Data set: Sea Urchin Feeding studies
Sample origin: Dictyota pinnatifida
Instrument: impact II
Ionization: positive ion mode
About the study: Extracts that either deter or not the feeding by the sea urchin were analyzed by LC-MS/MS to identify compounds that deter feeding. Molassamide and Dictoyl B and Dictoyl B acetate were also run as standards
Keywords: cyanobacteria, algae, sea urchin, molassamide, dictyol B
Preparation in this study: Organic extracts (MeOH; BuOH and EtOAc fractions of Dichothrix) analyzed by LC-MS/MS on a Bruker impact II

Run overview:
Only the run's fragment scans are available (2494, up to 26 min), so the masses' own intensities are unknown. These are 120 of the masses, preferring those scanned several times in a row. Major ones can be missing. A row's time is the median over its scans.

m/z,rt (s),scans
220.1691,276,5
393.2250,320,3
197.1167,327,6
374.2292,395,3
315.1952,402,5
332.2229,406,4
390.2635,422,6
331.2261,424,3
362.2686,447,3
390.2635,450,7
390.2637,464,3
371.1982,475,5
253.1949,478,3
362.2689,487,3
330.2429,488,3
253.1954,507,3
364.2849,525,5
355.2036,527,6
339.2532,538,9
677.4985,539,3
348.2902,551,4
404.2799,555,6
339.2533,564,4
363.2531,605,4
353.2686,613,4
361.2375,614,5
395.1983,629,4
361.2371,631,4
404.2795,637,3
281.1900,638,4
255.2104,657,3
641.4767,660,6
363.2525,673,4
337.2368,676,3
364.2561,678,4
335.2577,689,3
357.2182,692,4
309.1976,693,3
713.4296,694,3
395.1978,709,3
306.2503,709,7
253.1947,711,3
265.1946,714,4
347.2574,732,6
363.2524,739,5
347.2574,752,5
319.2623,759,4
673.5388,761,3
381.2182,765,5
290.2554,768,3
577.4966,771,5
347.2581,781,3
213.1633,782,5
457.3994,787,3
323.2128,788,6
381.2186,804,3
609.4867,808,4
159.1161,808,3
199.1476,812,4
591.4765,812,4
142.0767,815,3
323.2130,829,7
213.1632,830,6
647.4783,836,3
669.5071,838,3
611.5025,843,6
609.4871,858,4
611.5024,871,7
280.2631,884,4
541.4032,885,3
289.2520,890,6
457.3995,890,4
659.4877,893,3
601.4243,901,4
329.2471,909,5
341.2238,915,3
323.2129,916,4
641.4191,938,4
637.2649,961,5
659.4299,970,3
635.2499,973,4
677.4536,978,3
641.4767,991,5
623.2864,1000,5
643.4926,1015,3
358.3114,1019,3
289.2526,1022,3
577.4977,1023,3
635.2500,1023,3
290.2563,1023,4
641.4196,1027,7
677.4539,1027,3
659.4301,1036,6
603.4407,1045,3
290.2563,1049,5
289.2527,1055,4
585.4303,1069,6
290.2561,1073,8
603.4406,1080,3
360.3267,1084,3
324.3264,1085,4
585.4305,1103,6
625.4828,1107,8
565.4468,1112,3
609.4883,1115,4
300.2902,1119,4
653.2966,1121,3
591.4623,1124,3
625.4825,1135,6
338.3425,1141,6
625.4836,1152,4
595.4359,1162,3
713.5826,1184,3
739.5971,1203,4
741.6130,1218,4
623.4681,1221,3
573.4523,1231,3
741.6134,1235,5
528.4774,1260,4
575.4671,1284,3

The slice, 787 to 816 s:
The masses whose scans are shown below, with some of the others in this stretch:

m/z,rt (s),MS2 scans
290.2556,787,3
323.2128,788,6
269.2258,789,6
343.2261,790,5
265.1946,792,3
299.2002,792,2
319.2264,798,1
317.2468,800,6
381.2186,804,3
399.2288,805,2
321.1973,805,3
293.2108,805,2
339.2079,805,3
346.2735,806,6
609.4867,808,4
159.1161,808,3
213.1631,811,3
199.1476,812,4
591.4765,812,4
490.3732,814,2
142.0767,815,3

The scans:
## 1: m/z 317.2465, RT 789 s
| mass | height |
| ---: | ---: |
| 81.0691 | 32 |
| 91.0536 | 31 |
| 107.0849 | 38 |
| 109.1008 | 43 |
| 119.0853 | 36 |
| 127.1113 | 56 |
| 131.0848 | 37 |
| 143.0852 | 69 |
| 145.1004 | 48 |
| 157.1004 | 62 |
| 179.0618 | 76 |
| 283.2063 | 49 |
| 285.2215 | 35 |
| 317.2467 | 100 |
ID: The ion is C21H33O2+. Estimated probability 0.99.

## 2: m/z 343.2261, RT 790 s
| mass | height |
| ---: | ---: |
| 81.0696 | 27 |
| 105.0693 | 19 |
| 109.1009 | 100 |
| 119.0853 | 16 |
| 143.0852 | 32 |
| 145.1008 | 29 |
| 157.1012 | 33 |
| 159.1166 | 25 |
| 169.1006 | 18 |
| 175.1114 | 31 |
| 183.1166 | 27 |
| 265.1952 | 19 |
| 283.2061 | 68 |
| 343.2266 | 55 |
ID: Assigned ions: 283.2061 C20H27O+, 265.1952 C20H25+, 175.1114 C12H15O+, 109.1009 C8H13+, 105.0693 C8H9+, 81.0696 C6H9+. The ion is C22H31O3+. Estimated probability 1.00.

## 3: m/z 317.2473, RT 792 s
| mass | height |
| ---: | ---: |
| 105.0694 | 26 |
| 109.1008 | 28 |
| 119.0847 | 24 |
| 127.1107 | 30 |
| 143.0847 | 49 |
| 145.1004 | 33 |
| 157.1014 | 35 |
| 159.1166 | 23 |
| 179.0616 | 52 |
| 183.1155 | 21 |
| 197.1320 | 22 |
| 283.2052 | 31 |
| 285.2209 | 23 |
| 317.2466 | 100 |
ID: Mass differences fit CH4O to 285.2209. Peaks explained: 283.2052 C20H27O+, 109.1008 C8H13+. The ion is C21H33O2+. Estimated probability 0.99.

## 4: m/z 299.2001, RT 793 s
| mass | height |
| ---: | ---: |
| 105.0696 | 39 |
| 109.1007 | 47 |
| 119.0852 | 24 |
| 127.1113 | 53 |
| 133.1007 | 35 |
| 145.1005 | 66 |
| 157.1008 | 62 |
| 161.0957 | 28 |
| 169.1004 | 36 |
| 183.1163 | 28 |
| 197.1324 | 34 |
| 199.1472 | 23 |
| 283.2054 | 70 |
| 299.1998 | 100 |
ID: Assigned ions: 161.0957 C11H13O+, 119.0852 C9H11+, 109.1007 C8H13+, 105.0696 C8H9+. The ion is C20H27O2+. Estimated probability 1.00.

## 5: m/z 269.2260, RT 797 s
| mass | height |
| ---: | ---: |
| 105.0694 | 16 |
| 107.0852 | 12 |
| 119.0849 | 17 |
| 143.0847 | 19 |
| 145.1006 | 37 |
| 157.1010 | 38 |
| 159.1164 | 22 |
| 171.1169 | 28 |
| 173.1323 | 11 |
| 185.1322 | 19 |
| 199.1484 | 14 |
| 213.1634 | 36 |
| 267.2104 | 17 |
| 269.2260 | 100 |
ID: The ion is C20H29+. Estimated probability 1.00.

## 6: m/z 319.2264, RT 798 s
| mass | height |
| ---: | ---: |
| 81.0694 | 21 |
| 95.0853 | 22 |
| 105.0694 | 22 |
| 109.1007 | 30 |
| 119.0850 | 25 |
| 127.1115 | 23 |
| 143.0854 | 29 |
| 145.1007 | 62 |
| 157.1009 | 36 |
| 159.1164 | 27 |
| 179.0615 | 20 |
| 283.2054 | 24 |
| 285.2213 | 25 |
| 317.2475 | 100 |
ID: Mass differences fit 2 H2O to 283.2054. The ion is C20H31O3+. Estimated probability 0.99.

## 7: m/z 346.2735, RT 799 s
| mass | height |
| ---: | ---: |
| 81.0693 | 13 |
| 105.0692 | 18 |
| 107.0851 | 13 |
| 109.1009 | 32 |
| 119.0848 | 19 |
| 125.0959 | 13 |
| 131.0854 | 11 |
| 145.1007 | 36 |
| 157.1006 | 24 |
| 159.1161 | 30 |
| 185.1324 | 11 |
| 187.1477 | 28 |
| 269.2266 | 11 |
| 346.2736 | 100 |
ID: The ion is C22H36NO2+. Estimated probability 1.00.

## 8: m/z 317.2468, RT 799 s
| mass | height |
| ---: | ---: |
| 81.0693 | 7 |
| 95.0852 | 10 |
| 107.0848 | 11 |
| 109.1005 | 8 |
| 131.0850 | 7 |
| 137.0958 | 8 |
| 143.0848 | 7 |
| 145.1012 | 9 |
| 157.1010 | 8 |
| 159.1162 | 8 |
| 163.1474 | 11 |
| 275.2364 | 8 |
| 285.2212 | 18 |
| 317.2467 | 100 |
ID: Ion C21H33O2+, likely [M+H]+ of C21H32O2; structure open. Estimated probability 0.72.

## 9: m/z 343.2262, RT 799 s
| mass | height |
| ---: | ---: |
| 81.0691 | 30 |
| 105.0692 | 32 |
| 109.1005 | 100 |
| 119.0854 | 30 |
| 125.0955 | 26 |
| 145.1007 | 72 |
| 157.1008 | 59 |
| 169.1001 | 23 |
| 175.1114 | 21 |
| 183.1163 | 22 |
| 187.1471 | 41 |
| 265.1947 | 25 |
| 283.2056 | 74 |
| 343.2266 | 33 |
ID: The ion is C22H31O3+. Estimated probability 1.00.

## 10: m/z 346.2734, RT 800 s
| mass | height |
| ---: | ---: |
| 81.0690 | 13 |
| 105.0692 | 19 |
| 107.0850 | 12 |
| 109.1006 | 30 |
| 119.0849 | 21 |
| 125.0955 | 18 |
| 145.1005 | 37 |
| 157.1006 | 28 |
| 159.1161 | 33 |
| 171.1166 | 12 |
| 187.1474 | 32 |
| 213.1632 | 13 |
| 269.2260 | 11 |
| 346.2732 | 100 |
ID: The ion is C22H36NO2+. Estimated probability 1.00.

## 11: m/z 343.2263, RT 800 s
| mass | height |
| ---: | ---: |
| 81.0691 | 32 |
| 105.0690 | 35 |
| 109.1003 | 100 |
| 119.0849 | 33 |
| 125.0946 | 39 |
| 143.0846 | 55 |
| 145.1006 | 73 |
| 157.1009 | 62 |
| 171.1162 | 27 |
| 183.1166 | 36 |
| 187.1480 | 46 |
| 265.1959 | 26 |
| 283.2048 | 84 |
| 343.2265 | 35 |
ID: The ion is C22H31O3+. Estimated probability 1.00.

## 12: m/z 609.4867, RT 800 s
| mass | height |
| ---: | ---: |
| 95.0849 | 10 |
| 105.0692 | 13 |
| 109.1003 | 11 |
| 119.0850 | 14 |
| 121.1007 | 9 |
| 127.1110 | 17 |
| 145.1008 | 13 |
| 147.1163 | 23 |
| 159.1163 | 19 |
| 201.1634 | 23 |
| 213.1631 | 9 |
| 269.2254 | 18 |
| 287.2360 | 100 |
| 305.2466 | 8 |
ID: The ion is C40H65O4+. Estimated probability 0.98. Likely class: Prenol lipids.

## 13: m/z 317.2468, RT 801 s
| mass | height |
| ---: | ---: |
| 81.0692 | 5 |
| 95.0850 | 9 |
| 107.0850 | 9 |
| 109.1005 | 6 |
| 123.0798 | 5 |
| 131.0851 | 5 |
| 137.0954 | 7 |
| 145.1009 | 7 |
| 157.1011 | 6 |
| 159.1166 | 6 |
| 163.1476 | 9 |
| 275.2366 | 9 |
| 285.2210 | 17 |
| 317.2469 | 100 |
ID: Fragments: 285.2210 C20H29O+, 275.2366 C19H31O+, 163.1476 C12H19+, 95.0850 C7H11+. Ion C21H33O2+, likely [M+H]+ of C21H32O2; structure open. Estimated probability 0.72.

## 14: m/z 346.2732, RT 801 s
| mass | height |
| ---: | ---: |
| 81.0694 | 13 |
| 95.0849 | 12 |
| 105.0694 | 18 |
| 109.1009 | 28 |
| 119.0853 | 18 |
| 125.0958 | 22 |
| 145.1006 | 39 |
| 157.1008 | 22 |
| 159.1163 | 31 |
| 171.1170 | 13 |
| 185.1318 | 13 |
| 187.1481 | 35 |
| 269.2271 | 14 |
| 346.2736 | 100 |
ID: Peaks explained: 125.0958 C8H13O+, 109.1009 C8H13+. The ion is C22H36NO2+. Estimated probability 1.00.

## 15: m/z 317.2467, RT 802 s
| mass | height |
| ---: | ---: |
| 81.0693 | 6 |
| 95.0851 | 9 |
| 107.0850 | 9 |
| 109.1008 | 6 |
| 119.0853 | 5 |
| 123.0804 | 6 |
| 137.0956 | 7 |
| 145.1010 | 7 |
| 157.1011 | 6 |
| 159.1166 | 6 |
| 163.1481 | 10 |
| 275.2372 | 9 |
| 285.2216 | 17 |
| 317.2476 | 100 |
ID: Ion C21H33O2+, likely [M+H]+ of C21H32O2; structure open. Estimated probability 0.72.

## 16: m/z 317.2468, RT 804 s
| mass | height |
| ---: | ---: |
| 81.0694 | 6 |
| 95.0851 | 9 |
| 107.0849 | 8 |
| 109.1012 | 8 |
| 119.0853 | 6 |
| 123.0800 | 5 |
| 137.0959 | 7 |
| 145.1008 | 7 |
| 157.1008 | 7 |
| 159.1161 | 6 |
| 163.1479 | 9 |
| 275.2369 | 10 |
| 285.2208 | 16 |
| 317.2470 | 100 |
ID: Ion C21H33O2+, likely [M+H]+ of C21H32O2; structure open. Estimated probability 0.72.

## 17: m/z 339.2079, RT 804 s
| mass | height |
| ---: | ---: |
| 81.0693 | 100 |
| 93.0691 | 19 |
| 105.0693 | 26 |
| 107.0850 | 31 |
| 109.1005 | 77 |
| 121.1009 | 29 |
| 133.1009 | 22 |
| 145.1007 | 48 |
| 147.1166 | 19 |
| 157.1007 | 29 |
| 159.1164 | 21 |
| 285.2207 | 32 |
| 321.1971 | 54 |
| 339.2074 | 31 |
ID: Mass differences fit H2O to 321.1971. Small ions: 109.1005 C8H13+, 107.0850 C8H11+, 105.0693 C8H9+, 93.0691 C7H9+, 81.0693 C6H9+. Candidate ion formulas, none certain: C19H32O3P+, score 0.58; C20H32ClO2+, score 0.32; C21H32KO+, score 0.09.

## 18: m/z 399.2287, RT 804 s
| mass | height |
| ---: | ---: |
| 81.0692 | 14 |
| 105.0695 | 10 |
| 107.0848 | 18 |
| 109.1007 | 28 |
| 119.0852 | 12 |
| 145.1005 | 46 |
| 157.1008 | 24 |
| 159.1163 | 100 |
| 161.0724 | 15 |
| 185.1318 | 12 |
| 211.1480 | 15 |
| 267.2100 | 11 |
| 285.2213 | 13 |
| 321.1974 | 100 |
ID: Assigned ions: 321.1974 C20H30ClO+, 285.2213 C20H29O+, 161.0724 C8H14ClO+, 109.1007 C8H13+, 107.0848 C8H11+, 81.0692 C6H9+. Ion formula probably C22H36ClO4+. Estimated probability 0.63.

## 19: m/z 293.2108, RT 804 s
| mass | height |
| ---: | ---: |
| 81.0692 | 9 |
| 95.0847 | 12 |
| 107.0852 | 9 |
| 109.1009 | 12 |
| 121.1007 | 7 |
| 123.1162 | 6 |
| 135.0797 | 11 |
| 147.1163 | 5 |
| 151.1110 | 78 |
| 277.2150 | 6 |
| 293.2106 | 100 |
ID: Ion formula probably C18H29O3+. The call may need more than this one scan. Estimated probability 0.75.

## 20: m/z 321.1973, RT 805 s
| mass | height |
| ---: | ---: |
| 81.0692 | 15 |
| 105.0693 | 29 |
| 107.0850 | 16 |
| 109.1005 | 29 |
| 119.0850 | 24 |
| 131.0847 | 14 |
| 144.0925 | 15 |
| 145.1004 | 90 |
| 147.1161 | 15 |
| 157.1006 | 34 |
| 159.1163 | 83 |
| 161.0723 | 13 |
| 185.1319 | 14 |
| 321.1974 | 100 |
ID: Small ions: 119.0850 C9H11+, 109.1005 C8H13+, 107.0850 C8H11+, 105.0693 C8H9+, 81.0692 C6H9+. Candidate ion formulas, none certain: C20H30ClO+, score 0.31. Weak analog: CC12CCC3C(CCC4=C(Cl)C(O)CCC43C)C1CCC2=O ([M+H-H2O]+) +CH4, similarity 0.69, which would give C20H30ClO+.

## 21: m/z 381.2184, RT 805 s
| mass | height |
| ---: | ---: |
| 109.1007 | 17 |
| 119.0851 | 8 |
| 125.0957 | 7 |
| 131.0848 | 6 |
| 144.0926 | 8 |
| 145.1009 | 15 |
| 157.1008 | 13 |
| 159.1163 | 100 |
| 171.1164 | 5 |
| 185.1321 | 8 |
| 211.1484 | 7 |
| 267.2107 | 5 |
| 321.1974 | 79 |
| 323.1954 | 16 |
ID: Mass differences fit C2H4O2 to 321.1974. Small ions: 125.0957 C8H13O+, 119.0851 C9H11+, 109.1007 C8H13+. Candidate ion formulas, none certain: C21H34O4P+, score 0.31.

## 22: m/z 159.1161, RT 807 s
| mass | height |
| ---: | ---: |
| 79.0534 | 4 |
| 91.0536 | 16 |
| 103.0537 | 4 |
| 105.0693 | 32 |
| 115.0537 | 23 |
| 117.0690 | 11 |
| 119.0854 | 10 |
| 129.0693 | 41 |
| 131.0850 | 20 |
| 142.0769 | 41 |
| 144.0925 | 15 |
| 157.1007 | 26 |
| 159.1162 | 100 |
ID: Fragments: 129.0693 C10H9+, 119.0854 C9H11+, 117.0690 C9H9+, 115.0537 C9H7+, 105.0693 C8H9+, 91.0536 C7H7+. Ion formula probably C12H15+. Estimated probability 0.84.

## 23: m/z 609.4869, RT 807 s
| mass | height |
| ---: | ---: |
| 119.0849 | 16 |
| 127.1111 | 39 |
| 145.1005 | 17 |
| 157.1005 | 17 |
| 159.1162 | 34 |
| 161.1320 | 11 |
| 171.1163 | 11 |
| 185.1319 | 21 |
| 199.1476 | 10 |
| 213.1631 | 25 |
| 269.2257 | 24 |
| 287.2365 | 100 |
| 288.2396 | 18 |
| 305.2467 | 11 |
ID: The ion is C40H65O4+. Estimated probability 0.98. Likely class: Prenol lipids.

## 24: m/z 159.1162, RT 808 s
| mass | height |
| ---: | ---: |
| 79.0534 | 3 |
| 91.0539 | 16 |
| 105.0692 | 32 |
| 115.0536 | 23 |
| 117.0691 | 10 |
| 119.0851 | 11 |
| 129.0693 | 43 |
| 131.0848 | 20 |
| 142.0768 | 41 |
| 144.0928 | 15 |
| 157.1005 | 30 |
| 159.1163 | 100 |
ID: Ion formula probably C12H15+. Estimated probability 0.84.

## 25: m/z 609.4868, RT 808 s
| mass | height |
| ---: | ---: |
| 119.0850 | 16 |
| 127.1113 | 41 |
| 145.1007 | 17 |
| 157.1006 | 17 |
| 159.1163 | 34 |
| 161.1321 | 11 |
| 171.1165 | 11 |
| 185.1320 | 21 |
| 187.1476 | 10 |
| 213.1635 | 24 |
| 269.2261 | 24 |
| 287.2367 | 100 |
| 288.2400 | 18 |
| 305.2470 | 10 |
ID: Fragment formulas: 287.2367 C20H31O+, 269.2261 C20H29+, 213.1635 C16H21+, 119.0850 C9H11+. The ion is C40H65O4+. Estimated probability 0.98. Likely class: Prenol lipids.

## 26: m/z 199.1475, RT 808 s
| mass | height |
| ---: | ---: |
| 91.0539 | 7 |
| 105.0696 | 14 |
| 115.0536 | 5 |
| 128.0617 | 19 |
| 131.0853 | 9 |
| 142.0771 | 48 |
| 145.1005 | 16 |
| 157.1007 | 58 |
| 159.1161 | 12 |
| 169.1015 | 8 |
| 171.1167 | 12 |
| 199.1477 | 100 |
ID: The ion is C15H19+. Estimated probability 1.00.

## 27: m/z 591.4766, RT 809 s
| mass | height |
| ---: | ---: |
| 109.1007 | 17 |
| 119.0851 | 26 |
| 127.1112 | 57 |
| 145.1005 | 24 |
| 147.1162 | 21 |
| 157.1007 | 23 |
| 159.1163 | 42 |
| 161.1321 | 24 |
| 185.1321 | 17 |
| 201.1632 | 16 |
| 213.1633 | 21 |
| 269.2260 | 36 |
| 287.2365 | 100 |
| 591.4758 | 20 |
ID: The ion is C40H63O3+. This ion alone may not settle the call. Estimated probability 0.93.

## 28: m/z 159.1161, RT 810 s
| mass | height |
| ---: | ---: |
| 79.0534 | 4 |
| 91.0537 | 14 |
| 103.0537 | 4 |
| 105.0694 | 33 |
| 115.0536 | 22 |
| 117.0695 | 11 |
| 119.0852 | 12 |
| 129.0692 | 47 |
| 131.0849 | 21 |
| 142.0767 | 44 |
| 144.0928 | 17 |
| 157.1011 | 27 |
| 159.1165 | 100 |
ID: Ion formula probably C12H15+. Estimated probability 0.84.

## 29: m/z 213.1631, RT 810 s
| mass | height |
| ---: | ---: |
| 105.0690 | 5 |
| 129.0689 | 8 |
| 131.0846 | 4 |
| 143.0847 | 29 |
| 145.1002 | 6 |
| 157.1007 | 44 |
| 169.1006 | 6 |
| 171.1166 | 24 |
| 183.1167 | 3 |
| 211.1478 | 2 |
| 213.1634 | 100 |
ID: Assigned ions: 129.0689 C10H9+, 105.0690 C8H9+. The ion is C16H21+. Estimated probability 0.99.

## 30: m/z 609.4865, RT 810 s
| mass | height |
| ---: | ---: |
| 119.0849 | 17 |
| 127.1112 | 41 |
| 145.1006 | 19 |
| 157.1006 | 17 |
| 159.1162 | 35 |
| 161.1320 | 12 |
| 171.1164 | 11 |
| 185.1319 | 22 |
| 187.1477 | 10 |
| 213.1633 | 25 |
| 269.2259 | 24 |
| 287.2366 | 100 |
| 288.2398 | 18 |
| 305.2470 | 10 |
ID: The ion is C40H65O4+. Estimated probability 0.98. Likely class: Prenol lipids.

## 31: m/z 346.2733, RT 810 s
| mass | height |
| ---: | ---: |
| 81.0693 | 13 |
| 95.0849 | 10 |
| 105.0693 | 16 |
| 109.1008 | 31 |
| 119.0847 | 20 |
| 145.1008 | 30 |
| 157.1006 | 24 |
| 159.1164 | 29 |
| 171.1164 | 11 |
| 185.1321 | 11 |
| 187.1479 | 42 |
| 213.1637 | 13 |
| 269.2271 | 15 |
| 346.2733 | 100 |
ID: Fragments: 213.1637 C16H21+, 119.0847 C9H11+, 109.1008 C8H13+, 105.0693 C8H9+. The ion is C22H36NO2+. Estimated probability 1.00.

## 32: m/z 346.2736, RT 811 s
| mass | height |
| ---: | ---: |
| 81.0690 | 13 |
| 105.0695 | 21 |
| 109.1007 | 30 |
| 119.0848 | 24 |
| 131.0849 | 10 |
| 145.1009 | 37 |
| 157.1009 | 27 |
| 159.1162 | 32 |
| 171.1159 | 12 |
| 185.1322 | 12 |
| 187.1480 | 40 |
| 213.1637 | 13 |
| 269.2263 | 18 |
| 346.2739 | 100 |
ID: The ion is C22H36NO2+. Estimated probability 1.00.

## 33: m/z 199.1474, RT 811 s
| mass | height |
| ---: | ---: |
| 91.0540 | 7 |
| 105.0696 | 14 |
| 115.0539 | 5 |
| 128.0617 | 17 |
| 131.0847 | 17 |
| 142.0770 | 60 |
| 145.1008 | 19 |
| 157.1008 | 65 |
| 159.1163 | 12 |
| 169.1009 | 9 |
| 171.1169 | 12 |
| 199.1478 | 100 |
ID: The ion is C15H19+. Estimated probability 1.00.

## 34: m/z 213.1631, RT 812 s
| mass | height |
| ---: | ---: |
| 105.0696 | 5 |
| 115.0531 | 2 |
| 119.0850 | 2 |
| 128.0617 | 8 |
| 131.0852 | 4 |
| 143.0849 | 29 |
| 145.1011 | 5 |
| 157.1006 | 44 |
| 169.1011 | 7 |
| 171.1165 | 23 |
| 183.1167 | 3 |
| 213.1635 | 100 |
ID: Fragments: 119.0850 C9H11+, 105.0696 C8H9+. The ion is C16H21+. Estimated probability 1.00.

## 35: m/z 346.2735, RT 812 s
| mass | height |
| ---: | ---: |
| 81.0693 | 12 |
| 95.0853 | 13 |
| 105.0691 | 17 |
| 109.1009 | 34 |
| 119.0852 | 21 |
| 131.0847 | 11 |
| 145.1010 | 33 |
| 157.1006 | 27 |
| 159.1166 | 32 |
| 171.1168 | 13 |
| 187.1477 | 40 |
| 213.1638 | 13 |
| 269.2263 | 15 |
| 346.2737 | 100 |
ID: The ion is C22H36NO2+. Estimated probability 1.00.

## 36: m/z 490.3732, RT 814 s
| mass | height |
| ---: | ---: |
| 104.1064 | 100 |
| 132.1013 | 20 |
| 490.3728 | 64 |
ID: Tentatively LDGCC 16:0, CCCCCCCCCCCCCCCC(=O)OCC(O)COC(OCC[N+](C)(C)C)C(=O)[O-] or a related isomer (C26H51NO7, [M+H]+). Estimated probability 0.54.
Ranked candidates for C26H51NO7 [M+H]+: LDGCC 16:0, CCCCCCCCCCCCCCCC(=O)OCC(O)COC(OCC[N+](C)(C)C)C(=O)[O-] (42%) | not listed (58%)

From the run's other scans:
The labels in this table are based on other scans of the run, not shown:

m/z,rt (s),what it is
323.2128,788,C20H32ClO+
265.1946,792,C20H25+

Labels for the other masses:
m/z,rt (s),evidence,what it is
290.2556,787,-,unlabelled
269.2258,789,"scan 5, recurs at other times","C20H29+ (perhaps background, or a peak's tail)"
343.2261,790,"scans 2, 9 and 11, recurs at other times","C22H31O3+ (perhaps background, or a peak's tail)"
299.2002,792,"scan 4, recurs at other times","C20H27O2+ (perhaps background, or a peak's tail)"
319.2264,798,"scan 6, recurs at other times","C20H31O3+ (perhaps background, or a peak's tail)"
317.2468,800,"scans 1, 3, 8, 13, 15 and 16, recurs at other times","probably C21H32O2 [M+H]+ (perhaps background, or a peak's tail)"
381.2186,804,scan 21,unlabelled
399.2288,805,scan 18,tentatively C22H36ClO4+
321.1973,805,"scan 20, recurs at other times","unlabelled (perhaps background, or a peak's tail)"
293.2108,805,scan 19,tentatively C18H29O3+
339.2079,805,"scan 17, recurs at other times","unlabelled (perhaps background, or a peak's tail)"
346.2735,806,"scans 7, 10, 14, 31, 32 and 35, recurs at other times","C22H36NO2+ (perhaps background, or a peak's tail)"
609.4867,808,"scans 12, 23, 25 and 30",C40H65O4+
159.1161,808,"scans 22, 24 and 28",tentatively C12H15+
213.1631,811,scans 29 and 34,C16H21+
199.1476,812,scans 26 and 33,C15H19+
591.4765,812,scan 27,probably C40H63O3+
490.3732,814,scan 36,"tentatively LDGCC 16:0 or an isomer, C26H51NO7 [M+H]+"
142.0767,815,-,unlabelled